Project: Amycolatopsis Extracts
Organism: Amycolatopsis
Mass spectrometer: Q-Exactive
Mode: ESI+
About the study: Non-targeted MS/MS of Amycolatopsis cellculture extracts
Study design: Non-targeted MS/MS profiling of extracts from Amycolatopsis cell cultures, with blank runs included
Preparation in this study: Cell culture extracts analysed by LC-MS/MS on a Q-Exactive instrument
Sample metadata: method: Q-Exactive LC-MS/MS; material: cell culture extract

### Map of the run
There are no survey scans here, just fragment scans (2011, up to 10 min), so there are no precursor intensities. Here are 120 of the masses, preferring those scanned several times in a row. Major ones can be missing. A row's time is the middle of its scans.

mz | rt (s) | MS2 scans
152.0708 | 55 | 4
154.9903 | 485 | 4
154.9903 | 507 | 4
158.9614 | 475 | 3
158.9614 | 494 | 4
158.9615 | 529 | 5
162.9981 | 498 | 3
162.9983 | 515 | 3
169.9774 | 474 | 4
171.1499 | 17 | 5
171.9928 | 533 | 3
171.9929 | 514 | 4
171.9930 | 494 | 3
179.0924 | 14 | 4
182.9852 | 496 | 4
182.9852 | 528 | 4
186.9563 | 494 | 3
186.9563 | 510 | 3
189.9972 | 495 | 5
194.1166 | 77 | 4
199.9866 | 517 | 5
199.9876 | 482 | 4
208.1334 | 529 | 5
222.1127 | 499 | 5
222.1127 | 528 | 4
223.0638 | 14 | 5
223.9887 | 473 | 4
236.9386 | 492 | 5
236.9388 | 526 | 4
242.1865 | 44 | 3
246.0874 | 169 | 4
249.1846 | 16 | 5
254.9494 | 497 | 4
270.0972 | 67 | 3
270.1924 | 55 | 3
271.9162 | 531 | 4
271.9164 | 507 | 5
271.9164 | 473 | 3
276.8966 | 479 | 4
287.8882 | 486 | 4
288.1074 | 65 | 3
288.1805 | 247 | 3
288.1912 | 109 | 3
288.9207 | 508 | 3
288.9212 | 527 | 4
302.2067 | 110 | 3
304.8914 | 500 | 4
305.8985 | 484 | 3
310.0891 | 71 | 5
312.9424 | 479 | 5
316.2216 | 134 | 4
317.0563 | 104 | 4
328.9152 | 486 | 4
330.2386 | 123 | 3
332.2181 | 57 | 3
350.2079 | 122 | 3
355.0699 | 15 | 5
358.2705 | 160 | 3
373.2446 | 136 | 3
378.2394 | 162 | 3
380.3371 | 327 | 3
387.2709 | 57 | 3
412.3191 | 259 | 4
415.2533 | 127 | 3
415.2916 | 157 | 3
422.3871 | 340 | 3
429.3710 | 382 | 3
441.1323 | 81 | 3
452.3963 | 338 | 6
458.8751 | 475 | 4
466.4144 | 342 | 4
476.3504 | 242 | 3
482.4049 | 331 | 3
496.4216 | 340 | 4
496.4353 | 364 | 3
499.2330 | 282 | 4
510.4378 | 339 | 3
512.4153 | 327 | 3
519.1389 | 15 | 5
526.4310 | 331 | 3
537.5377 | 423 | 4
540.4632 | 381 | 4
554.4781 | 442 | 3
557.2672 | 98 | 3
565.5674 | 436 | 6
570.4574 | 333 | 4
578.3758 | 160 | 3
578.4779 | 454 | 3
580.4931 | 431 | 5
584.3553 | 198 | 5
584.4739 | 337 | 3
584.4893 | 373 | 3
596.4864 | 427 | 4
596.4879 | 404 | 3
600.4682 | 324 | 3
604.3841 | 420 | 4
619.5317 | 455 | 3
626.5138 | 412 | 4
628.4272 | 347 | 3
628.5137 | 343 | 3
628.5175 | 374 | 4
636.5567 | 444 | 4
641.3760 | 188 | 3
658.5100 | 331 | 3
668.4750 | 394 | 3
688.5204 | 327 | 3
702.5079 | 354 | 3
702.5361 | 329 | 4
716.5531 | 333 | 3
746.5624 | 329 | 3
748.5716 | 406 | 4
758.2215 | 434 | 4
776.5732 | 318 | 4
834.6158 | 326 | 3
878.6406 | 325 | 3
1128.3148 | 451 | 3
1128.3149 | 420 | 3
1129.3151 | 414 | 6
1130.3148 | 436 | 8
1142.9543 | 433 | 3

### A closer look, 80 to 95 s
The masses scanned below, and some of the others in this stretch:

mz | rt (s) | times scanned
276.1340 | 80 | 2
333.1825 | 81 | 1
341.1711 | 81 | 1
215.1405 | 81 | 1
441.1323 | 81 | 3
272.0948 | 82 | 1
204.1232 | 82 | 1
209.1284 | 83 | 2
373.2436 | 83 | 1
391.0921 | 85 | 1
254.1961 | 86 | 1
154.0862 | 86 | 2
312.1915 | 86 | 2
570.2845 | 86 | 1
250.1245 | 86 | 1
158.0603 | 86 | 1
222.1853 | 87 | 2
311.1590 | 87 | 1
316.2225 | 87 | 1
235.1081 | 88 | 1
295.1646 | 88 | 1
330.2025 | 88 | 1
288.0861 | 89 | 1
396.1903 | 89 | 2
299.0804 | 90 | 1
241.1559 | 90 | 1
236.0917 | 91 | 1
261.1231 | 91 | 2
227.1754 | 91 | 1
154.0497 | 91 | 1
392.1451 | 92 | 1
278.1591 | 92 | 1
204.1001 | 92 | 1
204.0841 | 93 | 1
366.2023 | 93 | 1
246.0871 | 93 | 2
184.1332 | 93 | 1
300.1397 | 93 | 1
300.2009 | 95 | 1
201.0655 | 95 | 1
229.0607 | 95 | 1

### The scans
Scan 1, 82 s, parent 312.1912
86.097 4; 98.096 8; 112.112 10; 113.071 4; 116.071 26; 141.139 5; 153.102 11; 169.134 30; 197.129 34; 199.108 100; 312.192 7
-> Likely formula C15H25N3O4 ([M+H]+, ion C15H26N3O4+).
Fragment ions: 312.192 C15H26N3O4+ (precursor); 199.108 C9H15N2O3+ (C6H11NO lost); 197.129 C10H17N2O2+ (C5H9NO2 lost); 169.134 C9H17N2O+ (C6H9NO3 lost); 153.102 C8H13N2O+ (C7H13NO3 lost); 141.139 C8H17N2+ (C7H9NO4 lost); 116.071 C5H10NO2+ (C10H16N2O2 lost); 113.071 C5H9N2O+ (C10H17NO3 lost); 112.112 C7H14N+; 98.096 C6H12N+
Possible structures for C15H25N3O4 [M+H]+ (probability): CC(C)CC1NC(C)N(CC(=O)N2CCCC2C(=O)O)C1=O (in silico): 0.14; CC=C(NC(=O)C(N)CC(C)C)C(=O)N1CCCC1C(=O)O (in silico): 0.03; something else: 0.83

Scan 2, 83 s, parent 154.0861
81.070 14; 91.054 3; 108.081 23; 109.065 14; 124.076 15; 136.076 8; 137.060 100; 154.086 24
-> Composition C8H12NO2+; not identified further.
Fragment ions: 154.086 C8H12NO2+ (precursor); 137.060 C8H9O2+ (NH3 lost); 136.076 C8H10NO+ (H2O lost); 124.076 C7H10NO+ (CH2O lost); 109.065 C7H9O+ (CH3NO lost); 108.081 C7H10N+ (CH2O2 lost); 81.070 C6H9+ (C2H3NO2 lost)

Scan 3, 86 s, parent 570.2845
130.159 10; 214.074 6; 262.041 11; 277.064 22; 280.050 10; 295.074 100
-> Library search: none. Formula candidates: C27H44N3O8S+ 0.16. Small ions: 130.159 C8H20N+.

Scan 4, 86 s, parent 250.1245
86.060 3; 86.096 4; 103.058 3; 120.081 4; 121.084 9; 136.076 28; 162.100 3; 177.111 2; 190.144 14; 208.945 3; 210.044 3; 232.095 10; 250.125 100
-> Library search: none. No formula scored well. Small ions: 136.076 C8H10NO+, 120.081 C8H10N+, 86.096 C5H12N+, 86.060 C4H8NO+.

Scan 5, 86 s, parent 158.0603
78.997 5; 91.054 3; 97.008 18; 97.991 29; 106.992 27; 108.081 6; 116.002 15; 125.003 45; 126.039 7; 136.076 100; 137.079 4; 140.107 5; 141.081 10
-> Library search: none. No formula scored well. Small ions: 108.081 C7H10N+.

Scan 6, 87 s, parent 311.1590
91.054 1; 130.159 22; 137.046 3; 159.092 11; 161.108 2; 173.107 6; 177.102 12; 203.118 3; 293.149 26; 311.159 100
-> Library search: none. Formula candidates: C15H23N2O5+ 0.88. The first would be C15H22N2O5 as [M+H]+. If C15H23N2O5+: assigned ions: 293.149 C15H21N2O4+, 203.118 C12H15N2O+, 177.102 C10H13N2O+, 173.107 C11H13N2+, 161.108 C10H13N2+, 159.092 C10H11N2+. Precursor loses H2O to 293.149.

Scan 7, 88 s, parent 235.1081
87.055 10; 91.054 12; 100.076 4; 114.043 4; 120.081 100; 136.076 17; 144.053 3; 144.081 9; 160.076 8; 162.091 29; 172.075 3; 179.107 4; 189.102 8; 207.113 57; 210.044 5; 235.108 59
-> Tentatively CYCLO(-PHE-SER), O=C1NC(Cc2ccccc2)C(=O)NC1CO or a related isomer (C12H14N2O3, [M+H]+).
Fragment ions: 235.108 C12H15N2O3+ (precursor); 207.113 C11H15N2O2+ (CO lost); 189.102 C11H13N2O+ (CH2O2 lost); 179.107 C11H15O2+ (CN2O lost); 162.091 C10H12NO+ (C2H3NO2 lost); 160.076 C10H10NO+ (C2H5NO2 lost); 144.081 C10H10N+ (C2H5NO3 lost); 136.076 C8H10NO+ (C4H5NO2 lost); 120.081 C8H10N+ (C4H5NO3 lost); 91.054 C7H7+ (C5H8N2O3 lost); 87.055 C3H7N2O+ (C9H8O2 lost)

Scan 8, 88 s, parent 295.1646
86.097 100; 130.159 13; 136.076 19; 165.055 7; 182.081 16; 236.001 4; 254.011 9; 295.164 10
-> Tentatively H-Leu-Tyr-OH, CC(C)CC(N)C(=O)NC(Cc1ccc(O)cc1)C(=O)O or a related isomer (C15H22N2O4, [M+H]+). Class: Carboxylic acids and derivatives.
Fragment ions: 295.164 C15H23N2O4+ (precursor); 182.081 C9H12NO3+ (C6H11NO lost); 165.055 C9H9O3+ (C6H14N2O lost); 136.076 C8H10NO+ (C7H13NO3 lost); 86.097 C5H12N+

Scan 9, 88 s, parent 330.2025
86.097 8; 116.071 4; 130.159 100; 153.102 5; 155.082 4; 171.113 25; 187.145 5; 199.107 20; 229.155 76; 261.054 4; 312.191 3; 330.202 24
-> Tentatively Thr-Pro-Ile, CCC(C)C(NC(=O)C1CCCN1C(=O)C(N)C(C)O)C(=O)O or a related isomer (C15H27N3O5, [M+H]+).
Fragment ions: 330.202 C15H28N3O5+ (precursor); 229.155 C11H21N2O3+ (C4H7NO2 lost); 199.107 C9H15N2O3+ (C6H13NO2 lost); 187.145 C9H19N2O2+ (C6H9NO3 lost); 171.113 C8H15N2O2+ (C7H13NO3 lost); 153.102 C8H13N2O+ (C7H15NO4 lost); 130.159 C8H20N+; 116.071 C5H10NO2+; 86.097 C5H12N+
Possible structures for C15H27N3O5 [M+H]+ (probability): Thr-Pro-Ile, CCC(C)C(NC(=O)C1CCCN1C(=O)C(N)C(C)O)C(=O)O: 0.30; Thr-Pro-Leu, CC(C)CC(NC(=O)C1CCCN1C(=O)C(N)C(C)O)C(=O)O: 0.14; something else: 0.56

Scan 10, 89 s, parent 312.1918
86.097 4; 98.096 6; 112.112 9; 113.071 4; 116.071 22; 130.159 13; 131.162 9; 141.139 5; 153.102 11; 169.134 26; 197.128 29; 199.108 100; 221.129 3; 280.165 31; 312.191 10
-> Comes out with scan 9, and the two masses fit one molecule, C15H27N3O5, as [M+H]+ there and [M+H-H2O]+ here. The ion is then C15H26N3O4+.
Fragment ions: 312.191 C15H26N3O4+ (precursor); 280.165 C14H22N3O3+ (CH4O lost); 199.108 C9H15N2O3+ (C6H11NO lost); 197.128 C10H17N2O2+ (C5H9NO2 lost); 169.134 C9H17N2O+ (C6H9NO3 lost); 153.102 C8H13N2O+ (C7H13NO3 lost); 141.139 C8H17N2+ (C7H9NO4 lost); 130.159 C8H20N+ (C7H6N2O4 lost); 116.071 C5H10NO2+ (C10H16N2O2 lost); 112.112 C7H14N+; 98.096 C6H12N+; 86.097 C5H12N+
Possible structures for C15H25N3O4 [M+H]+ (probability): CC(C)CC1NC(C)N(CC(=O)N2CCCC2C(=O)O)C1=O (in silico): 0.14; CC=C(NC(=O)C(N)CC(C)C)C(=O)N1CCCC1C(=O)O (in silico): 0.03; something else: 0.83

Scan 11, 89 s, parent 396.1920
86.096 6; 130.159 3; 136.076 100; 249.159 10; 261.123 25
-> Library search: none. Formula candidates: C22H26N3O4+ 0.85. The first would be C22H25N3O4 as [M+H]+. If C22H26N3O4+: fragments: 261.123 C14H17N2O3+, 249.159 C14H21N2O2+, 136.076 C8H10NO+, 86.096 C5H12N+.

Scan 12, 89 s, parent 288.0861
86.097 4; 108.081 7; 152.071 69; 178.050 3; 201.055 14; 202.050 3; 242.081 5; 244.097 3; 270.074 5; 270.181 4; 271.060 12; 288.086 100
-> Ion formula probably C15H14NO5+.
Fragment ions: 288.086 C15H14NO5+ (precursor); 271.060 C15H11O5+ (NH3 lost); 244.097 C14H14NO3+ (CO2 lost); 242.081 C14H12NO3+ (CH2O2 lost); 201.055 C12H9O3+ (C3H5NO2 lost); 178.050 C9H8NO3+ (C6H6O2 lost); 152.071 C8H10NO2+ (C7H4O3 lost); 108.081 C7H10N+ (C8H4O5 lost)

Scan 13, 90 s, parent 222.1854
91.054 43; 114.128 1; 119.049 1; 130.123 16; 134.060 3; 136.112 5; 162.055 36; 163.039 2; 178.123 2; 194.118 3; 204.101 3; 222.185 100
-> Likely formula C14H24NO ([M]+, ion C14H24NO+).
Fragment ions: 222.185 C14H24NO+ (precursor); 178.123 C11H16NO+ (C3H8 lost); 136.112 C9H14N+ (C5H10O lost); 130.123 C7H16NO+ (C7H8 lost); 91.054 C7H7+ (C7H17NO lost)
Possible structures for C14H24NO [M]+ (probability): C[N+](C)(CCCCCO)Cc1ccccc1 (in silico): 0.19; something else: 0.81

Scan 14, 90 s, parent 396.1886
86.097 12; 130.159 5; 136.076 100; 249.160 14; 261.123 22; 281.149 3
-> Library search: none. No formula scored well. Small ions: 86.097 C5H12N+.

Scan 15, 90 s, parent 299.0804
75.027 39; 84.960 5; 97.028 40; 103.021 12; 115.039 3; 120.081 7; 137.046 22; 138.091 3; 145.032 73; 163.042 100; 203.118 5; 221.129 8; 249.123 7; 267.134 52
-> Tentatively 5'-Methylthioinosine, CSCC1OC(n2cnc3c(=O)[nH]cnc32)C(O)C1O (C11H14N4O4S, [M+H]+). Class: 5'-deoxyribonucleosides.
Fragment ions: 163.042 C6H11O3S+ (C5H4N4O lost); 145.032 C6H9O2S+ (C5H6N4O2 lost); 137.046 C5H5N4O+ (C6H10O3S lost); 120.081 C8H10N+ (C3H5N3O4S lost); 103.021 C4H7OS+ (C7H8N4O3 lost); 97.028 C5H5O2+; 75.027 C3H7S+
Possible structures for C11H14N4O4S [M+H]+ (probability): 5'-Methylthioinosine, CSCC1OC(n2cnc3c(=O)[nH]cnc32)C(O)C1O: 0.69; CSC1OC(Cn2cnc3c(=O)[nH]cnc32)C(O)C1O: 0.03; something else: 0.28

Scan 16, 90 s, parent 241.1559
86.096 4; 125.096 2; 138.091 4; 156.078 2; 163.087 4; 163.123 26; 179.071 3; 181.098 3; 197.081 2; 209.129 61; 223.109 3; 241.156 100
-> Ion formula probably C12H21N2O3+. A better scan would help confirm this.
Fragment ions: 241.156 C12H21N2O3+ (precursor); 209.129 C11H17N2O2+ (CH4O lost); 163.123 C10H15N2+ (C2H6O3 lost); 163.087 C9H11N2O+; 138.091 C8H12NO+ (C4H9NO2 lost); 86.096 C5H12N+ (C7H9NO3 lost)

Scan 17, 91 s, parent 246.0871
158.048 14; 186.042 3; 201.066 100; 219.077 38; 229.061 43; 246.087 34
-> Level 2: Dipyrimicin B | C12H11N3O3 | [M+H]+ | COc1cc(C(N)=O)nc(-c2ccccn2)c1O.
Fragment ions: 246.087 C12H12N3O3+ (precursor); 229.061 C12H9N2O3+ (NH3 lost); 219.077 C11H11N2O3+ (HCN lost); 201.066 C11H9N2O2+ (CH3NO lost); 158.048 C9H6N2O+•

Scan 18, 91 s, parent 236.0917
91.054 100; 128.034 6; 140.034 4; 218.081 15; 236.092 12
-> Likely formula C12H13NO4 ([M+H]+, ion C12H14NO4+).
Fragment ions: 236.092 C12H14NO4+ (precursor); 218.081 C12H12NO3+ (H2O lost); 128.034 C5H6NO3+ (C7H8O lost); 91.054 C7H7+ (C5H7NO4 lost)

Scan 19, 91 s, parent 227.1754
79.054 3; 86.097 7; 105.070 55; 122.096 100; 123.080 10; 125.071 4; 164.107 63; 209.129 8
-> Ion formula probably C12H23N2O2+. This ion alone may not settle the call.
Fragment ions: 164.107 C10H14NO+; 125.071 C6H9N2O+ (C6H14O lost); 123.080 C8H11O+ (C4H12N2O lost); 122.096 C8H12N+ (C4H11NO2 lost); 105.070 C8H9+; 86.097 C5H12N+ (C7H11NO2 lost)

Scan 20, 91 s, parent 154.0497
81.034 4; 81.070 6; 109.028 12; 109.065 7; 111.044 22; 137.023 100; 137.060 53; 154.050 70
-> Composition C7H8NO3+; not identified further. Class: Benzene and substituted derivatives.
Fragment ions: 154.050 C7H8NO3+ (precursor); 137.023 C7H5O3+ (NH3 lost); 111.044 C6H7O2+ (HNCO lost); 109.028 C6H5O2+ (CH3NO lost)

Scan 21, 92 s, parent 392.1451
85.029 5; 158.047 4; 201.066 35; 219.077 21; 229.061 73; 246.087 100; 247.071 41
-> Likely formula C18H21N3O7 ([M+H]+, ion C18H22N3O7+). Class: Pyridines and derivatives.
Fragment ions: 247.071 C12H11N2O4+ (C6H11NO3 lost); 246.087 C12H12N3O3+ (C6H10O4 lost); 229.061 C12H9N2O3+ (C6H13NO4 lost); 219.077 C11H11N2O3+ (C7H11NO4 lost); 201.066 C11H9N2O2+ (C7H13NO5 lost); 85.029 C4H5O2+

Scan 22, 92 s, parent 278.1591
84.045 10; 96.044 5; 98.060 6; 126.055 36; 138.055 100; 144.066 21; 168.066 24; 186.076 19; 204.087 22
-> Likely formula C12H23NO6 ([M+H]+, ion C12H24NO6+). Class: Organooxygen compounds.
Fragment ions: 204.087 C8H14NO5+ (C4H10O lost); 144.066 C6H10NO3+ (C6H14O3 lost); 138.055 C7H8NO2+; 126.055 C6H8NO2+; 98.060 C5H8NO+ (C7H16O5 lost); 96.044 C5H6NO+; 84.045 C4H6NO+ (C8H18O5 lost)
Possible structures for C12H23NO6 [M+H]+ (probability): CCCCOC1OC(CO)C(O)C(O)C1NC(C)=O: 0.07; CCC(C)OC1OC(CO)C(O)C(O)C1NC(C)=O: 0.06; something else: 0.87

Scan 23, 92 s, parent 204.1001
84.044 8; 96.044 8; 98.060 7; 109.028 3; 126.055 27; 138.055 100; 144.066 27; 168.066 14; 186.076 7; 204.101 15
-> Ion formula probably C10H15NNaO2+. This ion alone may not settle the call.
Fragment ions: 204.101 C10H15NNaO2+ (precursor); 138.055 C7H8NO2+ (C3H7Na lost); 126.055 C6H8NO2+ (C4H7Na lost); 98.060 C5H8NO+ (C5H7NaO lost); 96.044 C5H6NO+ (C5H9NaO lost); 84.044 C4H6NO+ (C6H9NaO lost)

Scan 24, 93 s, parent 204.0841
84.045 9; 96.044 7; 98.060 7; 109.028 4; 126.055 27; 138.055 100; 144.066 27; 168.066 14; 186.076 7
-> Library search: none. No formula scored well.

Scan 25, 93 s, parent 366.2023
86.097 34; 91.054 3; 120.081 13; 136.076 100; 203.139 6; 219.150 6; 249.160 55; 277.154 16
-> Tentatively Tyr-Leu-Ala, CC(C)CC(NC(=O)C(N)Cc1ccc(O)cc1)C(=O)NC(C)C(=O)O or a related isomer (C18H27N3O5, [M+H]+).
Fragment ions: 277.154 C15H21N2O3+ (C3H7NO2 lost); 249.160 C14H21N2O2+ (C4H7NO3 lost); 219.150 C13H19N2O+ (C5H9NO4 lost); 203.139 C9H19N2O3+ (C9H9NO2 lost); 136.076 C8H10NO+; 120.081 C8H10N+; 86.097 C5H12N+
Possible structures for C18H27N3O5 [M+H]+ (probability): Tyr-Leu-Ala, CC(C)CC(NC(=O)C(N)Cc1ccc(O)cc1)C(=O)NC(C)C(=O)O: 0.08; Tyr-Ile-Ala, CCC(C)C(NC(=O)C(N)Cc1ccc(O)cc1)C(=O)NC(C)C(=O)O: 0.03; something else: 0.89

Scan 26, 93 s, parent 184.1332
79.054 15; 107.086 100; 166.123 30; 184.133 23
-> Likely formula C10H17NO2 ([M+H]+, ion C10H18NO2+).
Fragment ions: 184.133 C10H18NO2+ (precursor); 166.123 C10H16NO+ (H2O lost); 107.086 C8H11+ (C2H7NO2 lost); 79.054 C6H7+ (C4H11NO2 lost)

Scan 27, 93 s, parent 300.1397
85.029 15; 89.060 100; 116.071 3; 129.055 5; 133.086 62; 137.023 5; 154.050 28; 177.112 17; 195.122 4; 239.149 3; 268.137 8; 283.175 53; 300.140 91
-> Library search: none. No formula scored well. Small ions: 154.050 C7H8NO3+, 89.060 C4H9O2+, 85.029 C4H5O2+.

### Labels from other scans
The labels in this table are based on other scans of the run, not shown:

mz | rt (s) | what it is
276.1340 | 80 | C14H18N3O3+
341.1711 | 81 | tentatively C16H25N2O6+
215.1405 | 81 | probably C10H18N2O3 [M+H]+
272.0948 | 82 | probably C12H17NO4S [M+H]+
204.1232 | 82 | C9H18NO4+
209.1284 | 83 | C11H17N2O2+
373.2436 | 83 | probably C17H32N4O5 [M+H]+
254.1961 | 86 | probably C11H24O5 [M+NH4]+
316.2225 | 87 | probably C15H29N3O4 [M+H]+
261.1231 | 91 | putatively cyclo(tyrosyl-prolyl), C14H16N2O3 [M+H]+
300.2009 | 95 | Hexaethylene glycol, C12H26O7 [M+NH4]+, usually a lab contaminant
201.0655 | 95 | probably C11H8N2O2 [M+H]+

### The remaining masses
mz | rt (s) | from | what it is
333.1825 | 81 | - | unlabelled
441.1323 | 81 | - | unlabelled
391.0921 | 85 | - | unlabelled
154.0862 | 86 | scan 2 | C8H12NO2+
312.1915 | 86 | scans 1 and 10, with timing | probably [M+H-H2O]+ of the molecule that gives 330.2025 (tentatively Thr-Pro-Ile or an isomer)
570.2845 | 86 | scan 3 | unlabelled
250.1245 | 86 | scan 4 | unlabelled
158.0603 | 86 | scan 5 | unlabelled
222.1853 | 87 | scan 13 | probably C14H24NO [M]+
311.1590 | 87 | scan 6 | unlabelled
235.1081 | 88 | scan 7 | tentatively CYCLO(-PHE-SER) or an isomer, C12H14N2O3 [M+H]+
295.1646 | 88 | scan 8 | tentatively H-Leu-Tyr-OH or an isomer, C15H22N2O4 [M+H]+
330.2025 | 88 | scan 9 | tentatively Thr-Pro-Ile or an isomer, C15H27N3O5 [M+H]+
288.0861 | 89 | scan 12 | tentatively C15H14NO5+
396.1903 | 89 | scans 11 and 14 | unlabelled
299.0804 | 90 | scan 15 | tentatively 5'-Methylthioinosine, C11H14N4O4S [M+H]+
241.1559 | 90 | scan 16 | tentatively C12H21N2O3+
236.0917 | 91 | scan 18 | probably C12H13NO4 [M+H]+
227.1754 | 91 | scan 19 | tentatively C12H23N2O2+
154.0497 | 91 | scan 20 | C7H8NO3+
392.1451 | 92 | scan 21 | probably C18H21N3O7 [M+H]+
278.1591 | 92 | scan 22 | probably C12H23NO6 [M+H]+
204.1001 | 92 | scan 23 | tentatively C10H15NNaO2+
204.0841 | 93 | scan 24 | unlabelled
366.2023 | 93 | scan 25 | tentatively Tyr-Leu-Ala or an isomer, C18H27N3O5 [M+H]+
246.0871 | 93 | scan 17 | putatively Dipyrimicin B, C12H11N3O3 [M+H]+
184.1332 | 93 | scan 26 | probably C10H17NO2 [M+H]+
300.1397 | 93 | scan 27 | unlabelled
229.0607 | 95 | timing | probably [M+H-NH3]+ of the molecule that gives 246.0871 (putatively Dipyrimicin B)

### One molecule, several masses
- At 88 s, 2 masses probably come from one molecule, tentatively Thr-Pro-Ile or an isomer (C15H27N3O5): 330.2025 [M+H]+ and 312.1915 [M+H-H2O]+.
- At 93 s, 2 masses probably come from one molecule, putatively Dipyrimicin B (C12H11N3O3): 246.0871 [M+H]+ and 229.0607 [M+H-NH3]+.